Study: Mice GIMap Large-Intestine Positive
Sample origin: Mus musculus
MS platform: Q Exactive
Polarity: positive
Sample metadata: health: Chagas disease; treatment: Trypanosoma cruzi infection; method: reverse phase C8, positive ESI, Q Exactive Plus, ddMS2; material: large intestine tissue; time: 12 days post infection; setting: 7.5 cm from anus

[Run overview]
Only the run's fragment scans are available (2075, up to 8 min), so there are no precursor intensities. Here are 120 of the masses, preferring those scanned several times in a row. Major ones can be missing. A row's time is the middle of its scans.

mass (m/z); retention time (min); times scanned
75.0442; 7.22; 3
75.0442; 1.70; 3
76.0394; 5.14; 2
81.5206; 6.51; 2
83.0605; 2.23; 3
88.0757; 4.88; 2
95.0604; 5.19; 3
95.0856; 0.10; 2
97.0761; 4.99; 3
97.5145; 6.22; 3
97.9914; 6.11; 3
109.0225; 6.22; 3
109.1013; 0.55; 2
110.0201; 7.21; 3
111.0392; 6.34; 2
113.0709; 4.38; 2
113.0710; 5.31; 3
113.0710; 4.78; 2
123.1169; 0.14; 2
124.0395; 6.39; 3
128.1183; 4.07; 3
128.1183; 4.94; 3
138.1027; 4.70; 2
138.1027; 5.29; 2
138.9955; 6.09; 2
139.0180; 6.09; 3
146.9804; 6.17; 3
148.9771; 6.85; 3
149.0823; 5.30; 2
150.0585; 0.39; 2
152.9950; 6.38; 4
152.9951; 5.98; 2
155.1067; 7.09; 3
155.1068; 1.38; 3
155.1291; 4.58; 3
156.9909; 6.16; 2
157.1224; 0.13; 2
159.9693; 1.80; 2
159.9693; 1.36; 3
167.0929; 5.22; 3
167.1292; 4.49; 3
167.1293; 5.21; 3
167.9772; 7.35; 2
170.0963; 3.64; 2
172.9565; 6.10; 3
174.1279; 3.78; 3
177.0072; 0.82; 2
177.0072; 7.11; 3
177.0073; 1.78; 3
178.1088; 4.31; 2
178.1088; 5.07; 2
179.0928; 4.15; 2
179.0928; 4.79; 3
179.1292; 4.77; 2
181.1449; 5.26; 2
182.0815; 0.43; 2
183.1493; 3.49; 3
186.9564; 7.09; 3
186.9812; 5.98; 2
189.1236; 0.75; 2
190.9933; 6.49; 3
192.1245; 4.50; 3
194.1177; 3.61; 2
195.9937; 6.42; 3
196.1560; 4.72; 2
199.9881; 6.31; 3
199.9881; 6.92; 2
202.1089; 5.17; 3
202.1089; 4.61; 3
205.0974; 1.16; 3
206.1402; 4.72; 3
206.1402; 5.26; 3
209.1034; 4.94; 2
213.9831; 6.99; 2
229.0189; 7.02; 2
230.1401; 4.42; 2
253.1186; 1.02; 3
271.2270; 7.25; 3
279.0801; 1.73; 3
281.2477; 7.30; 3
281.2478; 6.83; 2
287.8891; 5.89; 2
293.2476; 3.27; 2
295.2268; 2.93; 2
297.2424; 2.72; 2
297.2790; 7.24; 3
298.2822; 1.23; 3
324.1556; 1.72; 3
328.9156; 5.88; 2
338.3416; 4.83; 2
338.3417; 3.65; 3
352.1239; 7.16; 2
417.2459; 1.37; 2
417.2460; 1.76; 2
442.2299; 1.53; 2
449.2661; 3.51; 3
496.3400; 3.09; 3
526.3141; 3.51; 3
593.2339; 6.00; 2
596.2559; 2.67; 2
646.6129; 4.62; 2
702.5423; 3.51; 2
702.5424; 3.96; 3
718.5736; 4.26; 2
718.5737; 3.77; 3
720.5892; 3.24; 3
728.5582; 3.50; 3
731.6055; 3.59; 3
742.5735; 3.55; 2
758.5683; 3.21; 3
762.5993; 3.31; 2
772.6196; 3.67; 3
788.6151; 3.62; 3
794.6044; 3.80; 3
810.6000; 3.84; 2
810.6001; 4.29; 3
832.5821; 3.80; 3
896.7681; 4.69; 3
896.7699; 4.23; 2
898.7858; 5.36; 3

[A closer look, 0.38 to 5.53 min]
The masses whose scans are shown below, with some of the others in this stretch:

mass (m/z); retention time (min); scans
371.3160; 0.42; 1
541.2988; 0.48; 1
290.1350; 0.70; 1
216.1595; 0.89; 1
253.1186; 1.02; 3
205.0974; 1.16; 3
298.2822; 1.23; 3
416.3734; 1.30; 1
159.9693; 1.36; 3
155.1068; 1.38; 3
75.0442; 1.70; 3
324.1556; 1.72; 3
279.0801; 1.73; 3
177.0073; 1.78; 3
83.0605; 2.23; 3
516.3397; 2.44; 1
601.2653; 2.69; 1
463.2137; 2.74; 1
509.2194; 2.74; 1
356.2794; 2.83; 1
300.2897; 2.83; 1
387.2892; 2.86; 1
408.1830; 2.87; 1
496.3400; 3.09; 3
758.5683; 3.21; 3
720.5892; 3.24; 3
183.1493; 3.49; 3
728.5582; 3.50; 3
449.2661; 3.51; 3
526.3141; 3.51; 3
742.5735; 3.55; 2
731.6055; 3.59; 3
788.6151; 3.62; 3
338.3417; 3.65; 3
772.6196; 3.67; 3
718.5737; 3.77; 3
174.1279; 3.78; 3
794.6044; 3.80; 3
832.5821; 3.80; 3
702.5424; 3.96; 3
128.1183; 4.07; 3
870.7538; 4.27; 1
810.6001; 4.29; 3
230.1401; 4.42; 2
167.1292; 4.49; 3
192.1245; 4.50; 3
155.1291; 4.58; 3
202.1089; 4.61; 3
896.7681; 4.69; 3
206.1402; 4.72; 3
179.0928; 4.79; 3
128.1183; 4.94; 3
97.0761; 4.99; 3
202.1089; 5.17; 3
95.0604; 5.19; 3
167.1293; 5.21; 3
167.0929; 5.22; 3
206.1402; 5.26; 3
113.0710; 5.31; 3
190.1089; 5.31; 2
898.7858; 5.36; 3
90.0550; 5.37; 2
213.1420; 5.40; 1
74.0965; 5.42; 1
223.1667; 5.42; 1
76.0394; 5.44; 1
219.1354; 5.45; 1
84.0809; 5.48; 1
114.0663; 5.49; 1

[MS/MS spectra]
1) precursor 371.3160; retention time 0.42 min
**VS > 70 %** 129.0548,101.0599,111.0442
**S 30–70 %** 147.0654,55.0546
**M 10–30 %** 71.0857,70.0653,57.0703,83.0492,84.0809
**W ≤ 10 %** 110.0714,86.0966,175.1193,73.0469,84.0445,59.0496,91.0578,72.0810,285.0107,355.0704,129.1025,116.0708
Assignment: Low-mass fragments fit 147.0654 C6H11O4+, 129.0548 C6H9O3+, 111.0442 C6H7O2+, 110.0714 C5H8N3+, 101.0599 C5H9O2+, 86.0966 C5H12N+, 84.0809 C5H10N+, 84.0445 C4H6NO+, 83.0492 C5H7O+, 72.0810 C4H10N+, 71.0857 C5H11+, 70.0653 C4H8N+, 59.0496 C3H7O+, 57.0703 C4H9+, 55.0546 C4H7+.

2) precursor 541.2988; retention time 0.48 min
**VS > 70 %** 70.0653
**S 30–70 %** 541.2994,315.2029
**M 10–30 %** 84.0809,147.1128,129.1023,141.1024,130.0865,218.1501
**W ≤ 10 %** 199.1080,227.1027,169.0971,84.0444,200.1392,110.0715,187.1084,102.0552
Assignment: C24H41N6O8+; most likely C24H40N6O8 as [M+H]+. No structure assigned. (p = 1.00).
Peaks: 541.2994: C24H41N6O8+ precursor | 315.2029: C14H27N4O4+ | 227.1027: C10H15N2O4+ | 218.1501: C9H20N3O3+ | 199.1080: C9H15N2O3+ | 169.0971: C8H13N2O2+ | 147.1128: C6H15N2O2+ | 141.1024: C7H13N2O+ | 130.0865: C6H12NO2+ | 129.1023: C6H13N2O+ | 84.0809: C5H10N+ | 70.0653: C4H8N+
Possible structures for C24H40N6O8 [M+H]+ (probability): CC(NC(=O)C1CCCN1C(=O)C(CCC(=O)O)NC(=O)C1CCCN1)C(=O)NC(CCCCN)C(=O)O (in silico) (0.22) | none of these (0.78)

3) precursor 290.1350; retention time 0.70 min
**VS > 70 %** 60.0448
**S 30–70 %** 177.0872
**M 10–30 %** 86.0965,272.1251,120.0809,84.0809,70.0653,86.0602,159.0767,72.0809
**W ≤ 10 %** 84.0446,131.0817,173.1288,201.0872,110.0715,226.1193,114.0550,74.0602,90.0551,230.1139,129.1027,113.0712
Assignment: C11H20N3O6+; most likely C11H19N3O6 as [M+H]+. No structure assigned. (p = 0.97).
Peaks: 272.1251: C11H18N3O5+ loss of H2O | 230.1139: C9H16N3O4+ loss of C2H4O2 | 226.1193: C10H16N3O3+ loss of CH2O2 + H2O | 201.0872: C8H13N2O4+ loss of C3H7NO2 | 177.0872: C6H13N2O4+ | 173.1288: C8H17N2O2+ | 159.0767: C6H11N2O3+ | 131.0817: C5H11N2O2+ | 129.1027: C6H13N2O+ | 120.0809: C8H10N+ | 114.0550: C5H8NO2+ | 113.0712: C5H9N2O+ | 110.0715: C5H8N3+ | 90.0551: C3H8NO2+ | 86.0965: C5H12N+ | 86.0602: C4H8NO+ | 84.0809: C5H10N+ | 84.0446: C4H6NO+ | 74.0602: C3H8NO+ | 72.0809: C4H10N+ | 70.0653: C4H8N+ | 60.0448: C2H6NO+
Possible structures for C11H19N3O6 [M+H]+ (probability): CC(=O)NC(C)C(=O)NC(CO)C(=O)NC(C)C(=O)O (in silico) (0.22) | none of these (0.78)

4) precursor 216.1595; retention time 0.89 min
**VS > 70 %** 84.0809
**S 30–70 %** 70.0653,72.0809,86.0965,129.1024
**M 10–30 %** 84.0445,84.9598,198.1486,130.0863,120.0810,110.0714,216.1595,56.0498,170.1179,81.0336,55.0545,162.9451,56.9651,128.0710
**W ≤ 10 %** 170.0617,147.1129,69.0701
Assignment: C11H22NO3+; most likely C11H21NO3 as [M+H]+. No structure assigned. (p = 0.82).
Peaks: 216.1595: C11H22NO3+ precursor | 198.1486: C11H20NO2+ loss of H2O | 170.1179: C9H16NO2+ loss of C2H6O | 130.0863: C6H12NO2+ loss of C5H10O | 128.0710: C6H10NO2+ loss of C5H12O | 120.0810: C8H10N+ | 86.0965: C5H12N+ | 84.0809: C5H10N+ | 84.0445: C4H6NO+ | 81.0336: C5H5O+ | 72.0809: C4H10N+ | 70.0653: C4H8N+ | 69.0701: C5H9+ | 56.0498: C3H6N+ | 55.0545: C4H7+

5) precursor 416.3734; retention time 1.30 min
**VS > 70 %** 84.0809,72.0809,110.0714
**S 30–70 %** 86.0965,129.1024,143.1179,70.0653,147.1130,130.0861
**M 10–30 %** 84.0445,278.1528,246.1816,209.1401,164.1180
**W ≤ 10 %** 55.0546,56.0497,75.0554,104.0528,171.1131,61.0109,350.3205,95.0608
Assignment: Low-mass fragments fit 171.1131 C8H15N2O2+, 164.1180 C9H14N3+, 147.1130 C6H15N2O2+, 143.1179 C7H15N2O+, 130.0861 C6H12NO2+, 129.1024 C6H13N2O+, 110.0714 C5H8N3+, 86.0965 C5H12N+, 84.0809 C5H10N+, 84.0445 C4H6NO+, 75.0554 C2H7N2O+, 72.0809 C4H10N+, 70.0653 C4H8N+, 56.0497 C3H6N+, 55.0546 C4H7+.

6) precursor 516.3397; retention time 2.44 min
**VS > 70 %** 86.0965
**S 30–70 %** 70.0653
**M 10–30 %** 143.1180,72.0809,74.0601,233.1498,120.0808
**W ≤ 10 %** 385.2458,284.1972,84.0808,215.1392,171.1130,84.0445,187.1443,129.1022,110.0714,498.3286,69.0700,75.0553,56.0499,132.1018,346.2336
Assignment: C24H46N5O7+; most likely C24H45N5O7 as [M+H]+. No structure assigned. (p = 0.87).
Peaks: 498.3286: C24H44N5O6+ loss of H2O | 385.2458: C18H33N4O5+ | 284.1972: C14H26N3O3+ | 233.1498: C10H21N2O4+ | 215.1392: C10H19N2O3+ | 187.1443: C9H19N2O2+ | 171.1130: C8H15N2O2+ | 143.1180: C7H15N2O+ | 132.1018: C6H14NO2+ | 129.1022: C6H13N2O+ | 120.0808: C8H10N+ | 110.0714: C5H8N3+ | 86.0965: C5H12N+ | 84.0808: C5H10N+ | 84.0445: C4H6NO+ | 75.0553: C2H7N2O+ | 74.0601: C3H8NO+ | 72.0809: C4H10N+ | 70.0653: C4H8N+ | 69.0700: C5H9+ | 56.0499: C3H6N+

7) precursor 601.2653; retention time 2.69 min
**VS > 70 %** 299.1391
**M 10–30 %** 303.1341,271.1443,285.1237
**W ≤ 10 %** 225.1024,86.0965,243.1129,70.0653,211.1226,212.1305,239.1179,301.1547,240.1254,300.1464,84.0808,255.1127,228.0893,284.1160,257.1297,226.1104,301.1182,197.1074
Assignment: Composition C33H37N4O7+; not identified further. (p = 0.95). Class: Tetrapyrroles and derivatives.
Peaks: 303.1341: C16H19N2O4+ | 299.1391: C17H19N2O3+ | 285.1237: C16H17N2O3+ | 271.1443: C16H19N2O2+ | 243.1129: C14H15N2O2+ | 239.1179: C15H15N2O+ | 225.1024: C14H13N2O+ | 211.1226: C14H15N2+ | 86.0965: C5H12N+ | 70.0653: C4H8N+

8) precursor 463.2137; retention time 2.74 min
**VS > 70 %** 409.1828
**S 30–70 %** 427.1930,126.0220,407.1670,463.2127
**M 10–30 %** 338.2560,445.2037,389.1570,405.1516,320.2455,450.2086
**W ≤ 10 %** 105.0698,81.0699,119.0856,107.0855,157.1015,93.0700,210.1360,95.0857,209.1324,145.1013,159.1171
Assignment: Mass differences fit H2O to 445.2037, 2 H2O to 427.1930, 3 H2O to 409.1828. Low-mass fragments fit 159.1171 C12H15+, 157.1015 C12H13+, 145.1013 C11H13+, 119.0856 C9H11+, 107.0855 C8H11+, 105.0698 C8H9+, 95.0857 C7H11+, 93.0700 C7H9+, 81.0699 C6H9+.

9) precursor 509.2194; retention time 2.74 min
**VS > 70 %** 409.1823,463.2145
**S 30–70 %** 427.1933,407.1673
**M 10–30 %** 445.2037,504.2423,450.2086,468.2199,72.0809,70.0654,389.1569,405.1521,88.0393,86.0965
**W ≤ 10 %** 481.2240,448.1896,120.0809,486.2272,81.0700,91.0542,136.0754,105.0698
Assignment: Tentative formulas, best first: C17H37N2O15+ 0.16. Mass differences fit CH2O2 to 463.2145, CH2O2 + H2O to 445.2037. Low-mass fragments fit 120.0809 C8H10N+, 105.0698 C8H9+, 91.0542 C7H7+, 88.0393 C3H6NO2+, 86.0965 C5H12N+, 81.0700 C6H9+, 72.0809 C4H10N+, 70.0654 C4H8N+.

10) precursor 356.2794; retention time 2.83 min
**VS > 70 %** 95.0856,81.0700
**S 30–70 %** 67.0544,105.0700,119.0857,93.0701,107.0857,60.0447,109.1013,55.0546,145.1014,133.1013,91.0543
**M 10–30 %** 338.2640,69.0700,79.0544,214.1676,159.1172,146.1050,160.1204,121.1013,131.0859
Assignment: Tentative formulas, best first: C20H38NO4+ 0.80. If C20H38NO4+: assigned ions: 159.1172 C12H15+, 145.1014 C11H13+, 133.1013 C10H13+, 131.0859 C10H11+, 121.1013 C9H13+, 119.0857 C9H11+, 109.1013 C8H13+, 107.0857 C8H11+, 105.0700 C8H9+, 95.0856 C7H11+, 93.0701 C7H9+, 91.0543 C7H7+, 81.0700 C6H9+, 79.0544 C6H7+, 69.0700 C5H9+, 67.0544 C5H7+, 55.0546 C4H7+.

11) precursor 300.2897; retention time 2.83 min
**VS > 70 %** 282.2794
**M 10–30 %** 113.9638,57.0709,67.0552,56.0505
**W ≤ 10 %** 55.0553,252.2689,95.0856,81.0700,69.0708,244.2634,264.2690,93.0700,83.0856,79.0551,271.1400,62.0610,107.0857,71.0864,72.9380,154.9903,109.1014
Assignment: C18H38NO2+; most likely C18H37NO2 as [M+H]+. No structure assigned. (p = 0.94).
Peaks: 282.2794: C18H36NO+ loss of H2O | 264.2690: C18H34N+ loss of 2 H2O | 252.2689: C17H34N+ loss of CH4O2 | 244.2634: C15H34NO+ loss of C3H4O | 107.0857: C8H11+ | 95.0856: C7H11+ | 93.0700: C7H9+ | 83.0856: C6H11+ | 81.0700: C6H9+ | 79.0551: C6H7+ | 71.0864: C5H11+ | 69.0708: C5H9+ | 67.0552: C5H7+ | 62.0610: C2H8NO+ | 57.0709: C4H9+ | 56.0505: C3H6N+ | 55.0553: C4H7+

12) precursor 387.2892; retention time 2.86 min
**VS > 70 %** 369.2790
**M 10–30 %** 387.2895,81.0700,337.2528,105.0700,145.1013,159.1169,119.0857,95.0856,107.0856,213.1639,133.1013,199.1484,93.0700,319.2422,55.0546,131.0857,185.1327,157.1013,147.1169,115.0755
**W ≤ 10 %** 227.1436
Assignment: Cholic Acid, Methyl Ester, COC(=O)CCC(C)C1CCC2C3C(O)CC4CC(O)CCC4(C)C3CC(O)C12C; C25H42O5, [M+H-2H2O]+. No standard was run. (p = 0.94).
Peaks: 387.2895: C25H39O3+ precursor | 369.2790: C25H37O2+ loss of H2O | 337.2528: C24H33O+ | 319.2422: C24H31+ | 227.1436: C16H19O+ | 213.1639: C16H21+ | 199.1484: C15H19+ | 185.1327: C14H17+ | 159.1169: C12H15+ | 157.1013: C12H13+ | 147.1169: C11H15+ | 145.1013: C11H13+ | 133.1013: C10H13+ | 131.0857: C10H11+ | 119.0857: C9H11+ | 115.0755: C6H11O2+ (*C(C)CCC(=O)OC) | 107.0856: C8H11+ | 105.0700: C8H9+ | 95.0856: C7H11+ | 93.0700: C7H9+ | 81.0700: C6H9+ | 55.0546: C4H7+
Possible structures for C25H42O5 [M+H-2H2O]+ (probability): Cholic Acid, Methyl Ester, COC(=O)CCC(C)C1CCC2C3C(O)CC4CC(O)CCC4(C)C3CC(O)C12C (0.94) | none of these (0.06)

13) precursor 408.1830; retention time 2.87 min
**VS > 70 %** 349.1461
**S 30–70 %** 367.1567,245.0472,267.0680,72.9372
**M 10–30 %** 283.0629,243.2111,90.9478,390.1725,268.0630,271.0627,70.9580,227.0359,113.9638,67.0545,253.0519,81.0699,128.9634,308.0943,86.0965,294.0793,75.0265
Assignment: Mass differences fit H2O to 390.1725. Low-mass fragments fit 86.0965 C5H12N+, 81.0699 C6H9+, 67.0545 C5H7+.

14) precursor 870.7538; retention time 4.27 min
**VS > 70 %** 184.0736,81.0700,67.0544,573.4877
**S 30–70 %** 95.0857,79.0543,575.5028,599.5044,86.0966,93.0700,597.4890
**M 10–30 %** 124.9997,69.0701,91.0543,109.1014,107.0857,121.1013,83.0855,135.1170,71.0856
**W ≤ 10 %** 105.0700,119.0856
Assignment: Precursor ion composition C55H100NO6+; no structure assigned.
Peaks: 599.5044: C39H67O4+ | 597.4890: C39H65O4+ | 575.5028: C37H67O4+ | 573.4877: C37H65O4+ | 135.1170: C10H15+ | 121.1013: C9H13+ | 119.0856: C9H11+ | 109.1014: C8H13+ | 107.0857: C8H11+ | 105.0700: C8H9+ | 95.0857: C7H11+ | 93.0700: C7H9+ | 91.0543: C7H7+ | 86.0966: C5H12N+ | 83.0855: C6H11+ | 81.0700: C6H9+ | 79.0543: C6H7+ | 71.0856: C5H11+ | 69.0701: C5H9+ | 67.0544: C5H7+

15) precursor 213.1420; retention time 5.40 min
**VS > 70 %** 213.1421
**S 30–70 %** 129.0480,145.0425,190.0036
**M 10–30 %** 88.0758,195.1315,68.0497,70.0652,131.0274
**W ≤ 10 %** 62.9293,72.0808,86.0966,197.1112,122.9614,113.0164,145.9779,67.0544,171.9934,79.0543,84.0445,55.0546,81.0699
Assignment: Mass differences fit H2O to 195.1315. Low-mass fragments fit 86.0966 C5H12N+, 81.0699 C6H9+, 79.0543 C6H7+, 72.0808 C4H10N+, 70.0652 C4H8N+, 68.0497 C4H6N+, 67.0544 C5H7+, 55.0546 C4H7+.

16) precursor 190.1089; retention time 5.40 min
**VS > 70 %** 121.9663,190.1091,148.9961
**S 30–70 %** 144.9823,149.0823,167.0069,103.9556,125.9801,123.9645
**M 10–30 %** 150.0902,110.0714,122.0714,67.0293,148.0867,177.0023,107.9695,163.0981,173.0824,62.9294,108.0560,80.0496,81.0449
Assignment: Composition C9H12N5+; not identified further. This scan alone may not settle the call.

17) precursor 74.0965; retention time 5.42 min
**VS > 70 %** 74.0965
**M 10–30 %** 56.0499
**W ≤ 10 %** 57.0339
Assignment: Composition C4H12N+; not identified further.

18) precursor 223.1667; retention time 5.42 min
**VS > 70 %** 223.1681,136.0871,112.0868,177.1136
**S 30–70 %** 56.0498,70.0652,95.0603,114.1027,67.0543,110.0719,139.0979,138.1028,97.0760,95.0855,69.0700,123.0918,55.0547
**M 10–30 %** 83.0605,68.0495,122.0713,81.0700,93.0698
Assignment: Ion formula probably C10H19N6+. (p = 0.80).
Peaks: 223.1681: C10H19N6+ precursor | 139.0979: C6H11N4+ loss of C4H8N2 | 138.1028: C7H12N3+ loss of C3H7N3 | 136.0871: C7H10N3+ loss of C3H9N3 | 123.0918: C7H11N2+ | 122.0713: C6H8N3+ | 114.1027: C5H12N3+ | 112.0868: C5H10N3+ | 110.0719: C5H8N3+ | 97.0760: C5H9N2+ | 95.0603: C5H7N2+ | 83.0605: C4H7N2+ | 81.0700: C6H9+ | 70.0652: C4H8N+ | 69.0700: C5H9+ | 68.0495: C4H6N+ | 67.0543: C5H7+ | 56.0498: C3H6N+ | 55.0547: C4H7+

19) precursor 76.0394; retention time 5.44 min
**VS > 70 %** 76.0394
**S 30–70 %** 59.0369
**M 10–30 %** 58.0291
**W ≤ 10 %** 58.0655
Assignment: C2H6NO2+; most likely C2H5NO2 as [M+H]+. No structure assigned. (p = 0.99).
Peaks: 76.0394: C2H6NO2+ precursor | 58.0291: C2H4NO+ loss of H2O
Possible structures for C2H5NO2 [M+H]+ (probability): aci-nitroethane, CC=[N+]([O-])O (0.22) | Acetohydroxamic acid, CC(=O)NO (0.11) | N-hydroxy-N-methylformamide, CN(O)C=O (0.04) | N-methoxymethanimine oxide, C=[N+]([O-])OC (0.03) | none of these (0.60)

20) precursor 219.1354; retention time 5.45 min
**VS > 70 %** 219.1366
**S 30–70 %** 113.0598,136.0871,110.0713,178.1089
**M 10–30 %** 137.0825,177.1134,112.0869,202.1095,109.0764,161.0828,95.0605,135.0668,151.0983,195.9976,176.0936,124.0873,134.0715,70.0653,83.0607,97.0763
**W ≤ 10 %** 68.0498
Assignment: Ion formula probably C10H15N6+. (p = 0.57).
Peaks: 219.1366: C10H15N6+ precursor | 202.1095: C10H12N5+ loss of NH3 | 178.1089: C8H12N5+ loss of C2H3N | 176.0936: C8H10N5+ loss of C2H5N | 161.0828: C8H9N4+ loss of C2H6N2 | 151.0983: C7H11N4+ loss of C3H4N2 | 137.0825: C6H9N4+ loss of C4H6N2 | 136.0871: C7H10N3+ loss of C3H5N3 | 135.0668: C6H7N4+ loss of C4H8N2 | 134.0715: C7H8N3+ loss of C3H7N3 | 124.0873: C6H10N3+ loss of C4H5N3 | 112.0869: C5H10N3+ | 110.0713: C5H8N3+ | 109.0764: C6H9N2+ | 97.0763: C5H9N2+ | 95.0605: C5H7N2+ | 83.0607: C4H7N2+ | 70.0653: C4H8N+ | 68.0498: C4H6N+

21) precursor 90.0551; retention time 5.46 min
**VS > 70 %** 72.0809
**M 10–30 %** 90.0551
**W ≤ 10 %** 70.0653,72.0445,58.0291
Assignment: Composition C3H8NO2+; not identified further. Some main peaks are unassigned, so the spectrum may be mixed.

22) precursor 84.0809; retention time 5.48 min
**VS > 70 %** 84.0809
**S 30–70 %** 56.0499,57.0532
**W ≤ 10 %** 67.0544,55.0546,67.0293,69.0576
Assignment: C5H10N+; most likely C5H9N as [M+H]+. No structure assigned. (p = 0.75).
Peaks: 84.0809: C5H10N+ precursor | 67.0544: C5H7+ loss of NH3 | 56.0499: C3H6N+ loss of C2H4 | 55.0546: C4H7+ loss of CH3N

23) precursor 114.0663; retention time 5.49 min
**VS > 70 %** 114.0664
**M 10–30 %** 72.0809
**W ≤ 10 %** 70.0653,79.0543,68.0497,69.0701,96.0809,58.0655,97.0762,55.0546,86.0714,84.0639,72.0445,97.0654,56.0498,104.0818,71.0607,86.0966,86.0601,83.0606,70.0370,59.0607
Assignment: C4H8N3O+; most likely C4H7N3O as [M+H]+. No structure assigned.

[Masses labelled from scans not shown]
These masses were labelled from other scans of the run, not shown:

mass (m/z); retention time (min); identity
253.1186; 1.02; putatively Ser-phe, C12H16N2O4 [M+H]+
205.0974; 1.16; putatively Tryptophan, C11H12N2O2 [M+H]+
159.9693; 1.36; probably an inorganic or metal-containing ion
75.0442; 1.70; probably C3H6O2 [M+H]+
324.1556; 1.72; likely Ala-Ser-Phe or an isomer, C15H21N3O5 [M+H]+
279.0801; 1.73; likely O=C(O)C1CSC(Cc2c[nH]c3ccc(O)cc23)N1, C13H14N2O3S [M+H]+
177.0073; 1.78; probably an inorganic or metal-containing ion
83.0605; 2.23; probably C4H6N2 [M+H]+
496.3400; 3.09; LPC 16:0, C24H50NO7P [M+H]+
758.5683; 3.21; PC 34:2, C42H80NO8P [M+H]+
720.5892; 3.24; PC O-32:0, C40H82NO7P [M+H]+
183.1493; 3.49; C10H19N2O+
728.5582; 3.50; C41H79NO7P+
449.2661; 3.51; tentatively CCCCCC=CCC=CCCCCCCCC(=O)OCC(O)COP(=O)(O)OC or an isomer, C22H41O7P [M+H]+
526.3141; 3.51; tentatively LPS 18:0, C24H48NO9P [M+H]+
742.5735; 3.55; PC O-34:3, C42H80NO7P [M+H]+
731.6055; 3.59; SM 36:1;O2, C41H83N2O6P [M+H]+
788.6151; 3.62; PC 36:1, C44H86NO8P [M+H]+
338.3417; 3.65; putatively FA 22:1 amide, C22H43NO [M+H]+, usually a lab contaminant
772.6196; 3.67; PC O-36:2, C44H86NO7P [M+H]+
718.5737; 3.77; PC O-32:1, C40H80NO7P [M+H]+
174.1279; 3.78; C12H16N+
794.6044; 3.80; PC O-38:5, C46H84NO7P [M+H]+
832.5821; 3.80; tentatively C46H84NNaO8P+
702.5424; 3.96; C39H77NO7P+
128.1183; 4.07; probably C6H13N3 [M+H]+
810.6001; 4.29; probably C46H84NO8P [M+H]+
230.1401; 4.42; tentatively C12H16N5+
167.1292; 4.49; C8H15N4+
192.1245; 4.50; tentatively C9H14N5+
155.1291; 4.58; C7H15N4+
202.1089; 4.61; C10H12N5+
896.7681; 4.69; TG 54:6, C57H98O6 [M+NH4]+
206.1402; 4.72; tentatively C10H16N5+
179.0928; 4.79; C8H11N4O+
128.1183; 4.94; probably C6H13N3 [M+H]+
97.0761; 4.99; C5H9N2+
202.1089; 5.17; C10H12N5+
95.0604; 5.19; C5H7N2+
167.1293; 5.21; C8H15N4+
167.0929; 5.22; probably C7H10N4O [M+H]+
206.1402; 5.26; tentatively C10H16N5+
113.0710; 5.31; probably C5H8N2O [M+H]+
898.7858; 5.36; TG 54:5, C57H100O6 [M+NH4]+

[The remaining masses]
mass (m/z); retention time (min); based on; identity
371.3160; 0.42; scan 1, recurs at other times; unknown (perhaps background, or a peak's tail)
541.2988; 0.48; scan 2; probably C24H40N6O8 [M+H]+
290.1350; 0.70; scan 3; probably C11H19N3O6 [M+H]+
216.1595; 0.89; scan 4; probably C11H21NO3 [M+H]+
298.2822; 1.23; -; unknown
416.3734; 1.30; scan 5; unknown
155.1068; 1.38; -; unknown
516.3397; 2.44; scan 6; probably C24H45N5O7 [M+H]+
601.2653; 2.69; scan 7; C33H37N4O7+
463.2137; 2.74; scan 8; unknown
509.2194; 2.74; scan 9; unknown
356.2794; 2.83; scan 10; unknown
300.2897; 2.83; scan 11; probably C18H37NO2 [M+H]+
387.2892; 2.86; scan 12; Cholic Acid, Methyl Ester, C25H42O5 [M+H-2H2O]+
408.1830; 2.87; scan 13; unknown
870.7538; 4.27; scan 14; C55H100NO6+
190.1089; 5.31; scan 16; probably C9H12N5+
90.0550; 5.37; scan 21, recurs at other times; probably C3H8NO2+ (the spectrum may be mixed) (perhaps background, or a peak's tail)
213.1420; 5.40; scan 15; unknown
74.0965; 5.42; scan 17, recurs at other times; probably C4H12N+ (perhaps background, or a peak's tail)
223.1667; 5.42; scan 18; tentatively C10H19N6+
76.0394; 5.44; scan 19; probably C2H5NO2 [M+H]+
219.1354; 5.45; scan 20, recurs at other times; tentatively C10H15N6+ (perhaps background, or a peak's tail)
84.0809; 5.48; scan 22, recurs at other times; probably C5H9N [M+H]+ (perhaps background, or a peak's tail)
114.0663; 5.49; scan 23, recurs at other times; probably C4H7N3O [M+H]+ (perhaps background, or a peak's tail)